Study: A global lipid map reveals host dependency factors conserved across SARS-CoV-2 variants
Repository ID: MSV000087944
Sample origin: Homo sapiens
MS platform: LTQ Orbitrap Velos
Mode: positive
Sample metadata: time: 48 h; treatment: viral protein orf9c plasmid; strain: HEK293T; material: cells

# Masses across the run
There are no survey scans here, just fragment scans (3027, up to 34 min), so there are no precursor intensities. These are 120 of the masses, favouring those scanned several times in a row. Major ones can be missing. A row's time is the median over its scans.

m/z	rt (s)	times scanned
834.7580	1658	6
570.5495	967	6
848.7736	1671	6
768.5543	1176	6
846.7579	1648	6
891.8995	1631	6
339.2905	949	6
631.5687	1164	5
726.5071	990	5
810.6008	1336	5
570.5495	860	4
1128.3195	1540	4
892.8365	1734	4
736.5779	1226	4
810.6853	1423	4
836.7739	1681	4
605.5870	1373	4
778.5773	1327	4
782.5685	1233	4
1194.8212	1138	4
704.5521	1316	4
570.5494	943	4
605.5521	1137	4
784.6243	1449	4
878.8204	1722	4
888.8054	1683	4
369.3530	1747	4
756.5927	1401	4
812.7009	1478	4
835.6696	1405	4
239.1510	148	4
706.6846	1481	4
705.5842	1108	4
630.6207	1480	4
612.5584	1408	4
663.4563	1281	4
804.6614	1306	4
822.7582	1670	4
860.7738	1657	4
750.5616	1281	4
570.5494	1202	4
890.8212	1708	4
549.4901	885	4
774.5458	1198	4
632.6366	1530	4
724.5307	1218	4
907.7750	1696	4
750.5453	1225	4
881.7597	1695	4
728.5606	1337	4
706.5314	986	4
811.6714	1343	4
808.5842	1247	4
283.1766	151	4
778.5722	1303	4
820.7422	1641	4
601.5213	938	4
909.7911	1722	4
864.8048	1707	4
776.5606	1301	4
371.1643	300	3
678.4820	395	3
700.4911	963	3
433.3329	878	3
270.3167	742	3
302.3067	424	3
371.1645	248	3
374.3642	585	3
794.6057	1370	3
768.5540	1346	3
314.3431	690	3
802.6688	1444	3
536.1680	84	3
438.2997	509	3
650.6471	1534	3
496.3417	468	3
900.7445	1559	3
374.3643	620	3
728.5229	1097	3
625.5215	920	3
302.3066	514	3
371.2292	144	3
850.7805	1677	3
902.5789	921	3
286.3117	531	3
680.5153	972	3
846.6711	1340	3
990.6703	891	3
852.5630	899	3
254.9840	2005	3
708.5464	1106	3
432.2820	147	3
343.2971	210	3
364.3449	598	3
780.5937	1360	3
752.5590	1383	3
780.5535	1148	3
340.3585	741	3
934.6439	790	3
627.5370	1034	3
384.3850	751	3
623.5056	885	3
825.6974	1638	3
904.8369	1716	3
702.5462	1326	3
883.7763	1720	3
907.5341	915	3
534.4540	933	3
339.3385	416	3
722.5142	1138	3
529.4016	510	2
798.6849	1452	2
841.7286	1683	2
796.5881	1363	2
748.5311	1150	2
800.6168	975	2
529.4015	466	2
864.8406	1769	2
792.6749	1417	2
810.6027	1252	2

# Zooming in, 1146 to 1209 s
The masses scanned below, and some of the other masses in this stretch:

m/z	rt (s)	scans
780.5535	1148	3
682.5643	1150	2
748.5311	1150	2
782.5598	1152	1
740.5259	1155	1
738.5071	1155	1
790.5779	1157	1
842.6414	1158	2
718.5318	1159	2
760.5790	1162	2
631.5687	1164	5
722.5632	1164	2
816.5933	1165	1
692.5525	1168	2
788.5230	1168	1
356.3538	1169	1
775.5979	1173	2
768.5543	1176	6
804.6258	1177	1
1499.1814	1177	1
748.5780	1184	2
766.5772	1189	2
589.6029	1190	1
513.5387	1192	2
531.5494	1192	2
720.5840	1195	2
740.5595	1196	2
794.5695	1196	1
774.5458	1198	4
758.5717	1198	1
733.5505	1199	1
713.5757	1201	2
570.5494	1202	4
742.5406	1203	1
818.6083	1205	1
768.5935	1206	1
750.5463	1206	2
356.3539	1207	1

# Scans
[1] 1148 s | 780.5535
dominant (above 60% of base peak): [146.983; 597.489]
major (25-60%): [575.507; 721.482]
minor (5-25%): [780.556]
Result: Likely formula C42H80NO8P ([M+Na]+, ion C42H80NNaO8P+). (p = 0.83). Likely class: Glycerophospholipids.
Peak formulas, by exact mass:
- 146.983 C2H5NaO4P+
- 575.507 C37H67O4+
- 721.482 C39H71NaO8P+ (C3H9N lost)
- 780.556 C42H80NNaO8P+ precursor

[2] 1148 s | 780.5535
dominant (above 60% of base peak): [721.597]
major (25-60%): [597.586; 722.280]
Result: The ion is C42H80NNaO8P+. This scan alone may not settle the call. Much of the strong signal is not assigned to this ion.

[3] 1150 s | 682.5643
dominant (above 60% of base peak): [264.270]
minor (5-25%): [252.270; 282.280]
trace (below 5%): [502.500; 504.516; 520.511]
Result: Likely the lipid HexCer 34:1;O2 (C40H77NO8, [M+H-H2O]+). (p = 0.81).
Peak formulas, by exact mass:
- 252.270 C17H34N+
- 264.270 C18H34N+
- 282.280 C18H36NO+
- 504.516 C34H66NO+

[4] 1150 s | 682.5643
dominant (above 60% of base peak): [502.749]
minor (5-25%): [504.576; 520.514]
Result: Likely inorganic or metal-containing ion. This scan alone may not settle the call. (p = 0.78)

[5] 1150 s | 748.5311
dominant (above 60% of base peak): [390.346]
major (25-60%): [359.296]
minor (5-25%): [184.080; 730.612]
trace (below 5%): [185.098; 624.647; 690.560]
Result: The ion is C43H75NO7P+. This scan alone may not settle the call.

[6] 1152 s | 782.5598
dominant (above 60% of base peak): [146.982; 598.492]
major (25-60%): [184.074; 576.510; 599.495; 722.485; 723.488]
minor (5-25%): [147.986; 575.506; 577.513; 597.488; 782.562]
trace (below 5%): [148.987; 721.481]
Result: A weak lead: PC O-34:3;O, C42H80NO8P, [M+Na]+. The selected precursor is its M+2 isotope peak. (p = 0.55)

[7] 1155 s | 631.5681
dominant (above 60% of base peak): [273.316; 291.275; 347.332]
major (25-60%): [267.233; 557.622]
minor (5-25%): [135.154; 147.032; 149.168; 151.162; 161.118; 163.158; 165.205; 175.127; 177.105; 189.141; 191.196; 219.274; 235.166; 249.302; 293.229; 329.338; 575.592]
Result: Best ion formula, uncertain: C41H75O4+. Much of the strong signal is not assigned to this ion.

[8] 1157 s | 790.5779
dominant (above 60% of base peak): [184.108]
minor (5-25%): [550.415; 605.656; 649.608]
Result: Best ion formula, uncertain: C46H81NO7P+. This scan alone may not settle the call.

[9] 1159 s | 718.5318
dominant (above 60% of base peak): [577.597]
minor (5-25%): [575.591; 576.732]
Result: Best ion formula, uncertain: C39H75NO8P+. The selected precursor is its M+2 isotope peak.

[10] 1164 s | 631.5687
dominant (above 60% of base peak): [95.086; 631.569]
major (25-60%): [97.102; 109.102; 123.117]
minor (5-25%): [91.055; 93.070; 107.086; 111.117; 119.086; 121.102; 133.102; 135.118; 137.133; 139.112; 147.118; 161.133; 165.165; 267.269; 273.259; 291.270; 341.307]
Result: Likely formula C41H76O5 ([M+H-H2O]+, ion C41H75O4+). (p = 0.89). Likely class: Glycerolipids.
Peak formulas, by exact mass:
- 91.055 C7H7+
- 93.070 C7H9+
- 95.086 C7H11+
- 97.102 C7H13+
- 107.086 C8H11+
- 109.102 C8H13+
- 111.117 C8H15+
- 119.086 C9H11+
- 121.102 C9H13+
- 123.117 C9H15+
- 133.102 C10H13+
- 135.118 C10H15+
- 137.133 C10H17+
- 139.112 C9H15O+
- 147.118 C11H15+
- 161.133 C12H17+
- 165.165 C12H21+
- 267.269 C18H35O+
- 273.259 C20H33+
- 291.270 C20H35O+
- 341.307 C21H41O3+
- 631.569 C41H75O4+ precursor

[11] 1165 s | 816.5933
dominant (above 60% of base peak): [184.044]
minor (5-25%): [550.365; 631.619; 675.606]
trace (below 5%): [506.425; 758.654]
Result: Best ion formula, uncertain: C48H83NO7P+. This scan alone may not settle the call. (p = 0.72).
Peak formulas, by exact mass:
- 631.619 C46H79+

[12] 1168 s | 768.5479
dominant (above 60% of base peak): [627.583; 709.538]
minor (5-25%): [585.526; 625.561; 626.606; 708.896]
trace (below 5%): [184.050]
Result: The ion is C43H77NO8P+. The selected precursor is its M+2 isotope peak.

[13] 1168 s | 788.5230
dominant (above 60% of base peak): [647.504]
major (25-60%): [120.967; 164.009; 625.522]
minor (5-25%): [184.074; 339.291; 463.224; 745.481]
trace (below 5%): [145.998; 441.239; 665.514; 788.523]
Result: Best ion formula, uncertain: C43H76NNaO8P+. (p = 0.84). Likely class: Glycerophospholipids.
Peak formulas, by exact mass:
- 164.009 C2H8NNaO4P+
- 339.291 C21H39O3+
- 463.224 C23H37NaO6P+
- 625.522 C41H69O4+
- 745.481 C41H71NaO8P+ (C2H5N lost)
- 788.523 C43H76NNaO8P+ precursor

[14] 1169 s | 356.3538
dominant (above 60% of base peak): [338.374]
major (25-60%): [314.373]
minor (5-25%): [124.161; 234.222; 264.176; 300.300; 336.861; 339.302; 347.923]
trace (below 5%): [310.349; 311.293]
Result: Best ion formula, uncertain: C22H46NO2+. Much of the strong signal is not assigned to this ion.

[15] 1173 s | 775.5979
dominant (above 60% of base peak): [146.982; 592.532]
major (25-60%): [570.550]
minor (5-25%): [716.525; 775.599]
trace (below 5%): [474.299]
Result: Best ion formula, uncertain: C42H84N2O8P+. (p = 0.81). Likely class: Glycerophospholipids. This scan alone may not settle the call.
Peak formulas, by exact mass:
- 474.299 C24H45NO6P+
- 592.532 C37H70NO4+
- 716.525 C39H75NO8P+ (C3H9N lost)
- 775.599 C42H84N2O8P+ precursor

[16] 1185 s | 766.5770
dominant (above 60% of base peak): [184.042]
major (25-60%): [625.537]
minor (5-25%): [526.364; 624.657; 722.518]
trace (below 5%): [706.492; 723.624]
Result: Best ion formula, uncertain: C44H81NO7P+.

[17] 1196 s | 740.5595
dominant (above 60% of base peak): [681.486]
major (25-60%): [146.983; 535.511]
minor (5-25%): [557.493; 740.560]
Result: A weak lead: PC O-32:1, C40H80NO7P, [M+Na]+. (p = 0.55).
Peak formulas, by exact mass:
- 146.983 C2H5NaO4P+
- 535.511 C35H67O3+
- 557.493 C35H66NaO3+
- 681.486 C37H71NaO7P+ (C3H9N lost)
- 740.560 C40H80NNaO7P+ precursor

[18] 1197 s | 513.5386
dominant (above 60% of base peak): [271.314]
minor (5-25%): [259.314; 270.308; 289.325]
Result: Likely inorganic or metal-containing ion. This scan alone may not settle the call. (p = 0.78)

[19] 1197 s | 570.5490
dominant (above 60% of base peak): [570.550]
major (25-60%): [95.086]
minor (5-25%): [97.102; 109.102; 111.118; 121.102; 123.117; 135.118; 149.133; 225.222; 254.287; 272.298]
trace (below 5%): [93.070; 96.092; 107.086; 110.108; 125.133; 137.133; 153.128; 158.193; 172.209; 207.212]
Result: By mass alone: 153.128 C10H17O+, 149.133 C11H17+, 137.133 C10H17+, 135.118 C10H15+, 125.133 C9H17+, 123.117 C9H15+, 121.102 C9H13+, 111.118 C8H15+, 109.102 C8H13+, 107.086 C8H11+, 97.102 C7H13+, 95.086 C7H11+, 93.070 C7H9+.

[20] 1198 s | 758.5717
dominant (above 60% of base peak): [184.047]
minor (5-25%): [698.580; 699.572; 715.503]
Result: The ion is C42H81NO8P+.

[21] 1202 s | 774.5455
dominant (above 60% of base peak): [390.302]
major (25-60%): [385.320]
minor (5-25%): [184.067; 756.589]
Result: A weak lead: PE 40:6, C45H78NO8P, [M+H-H2O]+. This scan alone may not settle the call. (p = 0.66).
Peak formulas, by exact mass:
- 390.302 C24H40NO3+

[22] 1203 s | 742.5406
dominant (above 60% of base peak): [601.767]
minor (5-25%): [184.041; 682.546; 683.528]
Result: Best ion formula, uncertain: C41H77NO8P+. This scan alone may not settle the call. Much of the strong signal is not assigned to this ion.

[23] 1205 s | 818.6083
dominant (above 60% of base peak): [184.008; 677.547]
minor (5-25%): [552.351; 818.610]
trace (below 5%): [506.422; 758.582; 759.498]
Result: Best ion formula, uncertain: C48H85NO7P+. This scan alone may not settle the call. (p = 0.80).
Peak formulas, by exact mass:
- 506.422 C31H56NO4+
- 818.610 C48H85NO7P+ precursor

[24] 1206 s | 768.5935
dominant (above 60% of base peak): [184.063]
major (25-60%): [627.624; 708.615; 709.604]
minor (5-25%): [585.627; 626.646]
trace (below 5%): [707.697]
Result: Best ion formula, uncertain: C44H83NO7P+. This scan alone may not settle the call. Much of the strong signal is not assigned to this ion.

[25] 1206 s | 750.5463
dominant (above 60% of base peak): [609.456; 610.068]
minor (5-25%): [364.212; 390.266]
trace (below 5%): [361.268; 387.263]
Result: The ion is C43H77NO7P+. This scan alone may not settle the call. Much of the strong signal is not assigned to this ion.

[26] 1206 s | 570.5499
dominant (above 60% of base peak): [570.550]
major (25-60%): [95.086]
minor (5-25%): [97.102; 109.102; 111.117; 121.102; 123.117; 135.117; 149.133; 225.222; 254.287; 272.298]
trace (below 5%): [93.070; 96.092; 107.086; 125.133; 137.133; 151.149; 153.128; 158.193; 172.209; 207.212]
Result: By mass alone: 153.128 C10H17O+, 151.149 C11H19+, 149.133 C11H17+, 137.133 C10H17+, 135.117 C10H15+, 125.133 C9H17+, 123.117 C9H15+, 121.102 C9H13+, 111.117 C8H15+, 109.102 C8H13+, 107.086 C8H11+, 97.102 C7H13+, 95.086 C7H11+, 93.070 C7H9+.

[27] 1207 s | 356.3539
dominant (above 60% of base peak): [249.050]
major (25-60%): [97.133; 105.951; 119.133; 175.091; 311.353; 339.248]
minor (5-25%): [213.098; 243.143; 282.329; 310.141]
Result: Best ion formula, uncertain: C22H46NO2+. Much of the strong signal is not assigned to this ion.

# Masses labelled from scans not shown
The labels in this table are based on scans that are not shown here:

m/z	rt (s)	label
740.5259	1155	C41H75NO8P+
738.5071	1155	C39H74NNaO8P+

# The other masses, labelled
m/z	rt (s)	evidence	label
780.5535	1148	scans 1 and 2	probably C42H80NO8P [M+Na]+
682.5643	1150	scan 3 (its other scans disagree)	likely HexCer 34:1;O2, C40H77NO8 [M+H-H2O]+
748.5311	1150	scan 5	probably C43H75NO7P+
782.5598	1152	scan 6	perhaps an isotope peak of C42H80NNaO8P+
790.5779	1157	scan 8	tentatively C46H81NO7P+
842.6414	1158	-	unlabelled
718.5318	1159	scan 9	perhaps an isotope peak of C39H75NO8P+
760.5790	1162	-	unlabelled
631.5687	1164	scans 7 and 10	probably C41H76O5 [M+H-H2O]+
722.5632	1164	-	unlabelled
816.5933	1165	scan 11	tentatively C48H83NO7P+
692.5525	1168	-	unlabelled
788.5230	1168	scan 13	tentatively C43H76NNaO8P+
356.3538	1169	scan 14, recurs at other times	tentatively C22H46NO2+ (the spectrum may be mixed) (perhaps background, or a peak's tail)
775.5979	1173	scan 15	tentatively C42H84N2O8P+
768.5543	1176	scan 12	perhaps an isotope peak of C43H77NO8P+
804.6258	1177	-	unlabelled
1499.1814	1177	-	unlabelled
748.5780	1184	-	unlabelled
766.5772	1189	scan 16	tentatively C44H81NO7P+
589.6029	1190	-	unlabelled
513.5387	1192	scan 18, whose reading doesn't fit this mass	unlabelled
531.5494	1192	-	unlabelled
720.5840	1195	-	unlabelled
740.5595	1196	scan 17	tentatively PC O-32:1, C40H80NO7P [M+Na]+
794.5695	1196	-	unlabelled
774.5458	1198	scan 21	tentatively PE 40:6, C45H78NO8P [M+H-H2O]+
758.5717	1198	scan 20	probably C42H81NO8P+
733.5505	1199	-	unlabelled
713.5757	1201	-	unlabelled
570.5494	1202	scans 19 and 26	unlabelled
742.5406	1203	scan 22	tentatively C41H77NO8P+ (the spectrum may be mixed)
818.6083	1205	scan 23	tentatively C48H85NO7P+
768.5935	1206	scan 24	tentatively C44H83NO7P+ (the spectrum may be mixed)
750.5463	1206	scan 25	probably C43H77NO7P+ (the spectrum may be mixed)
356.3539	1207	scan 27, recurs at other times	tentatively C22H46NO2+ (the spectrum may be mixed) (perhaps background, or a peak's tail)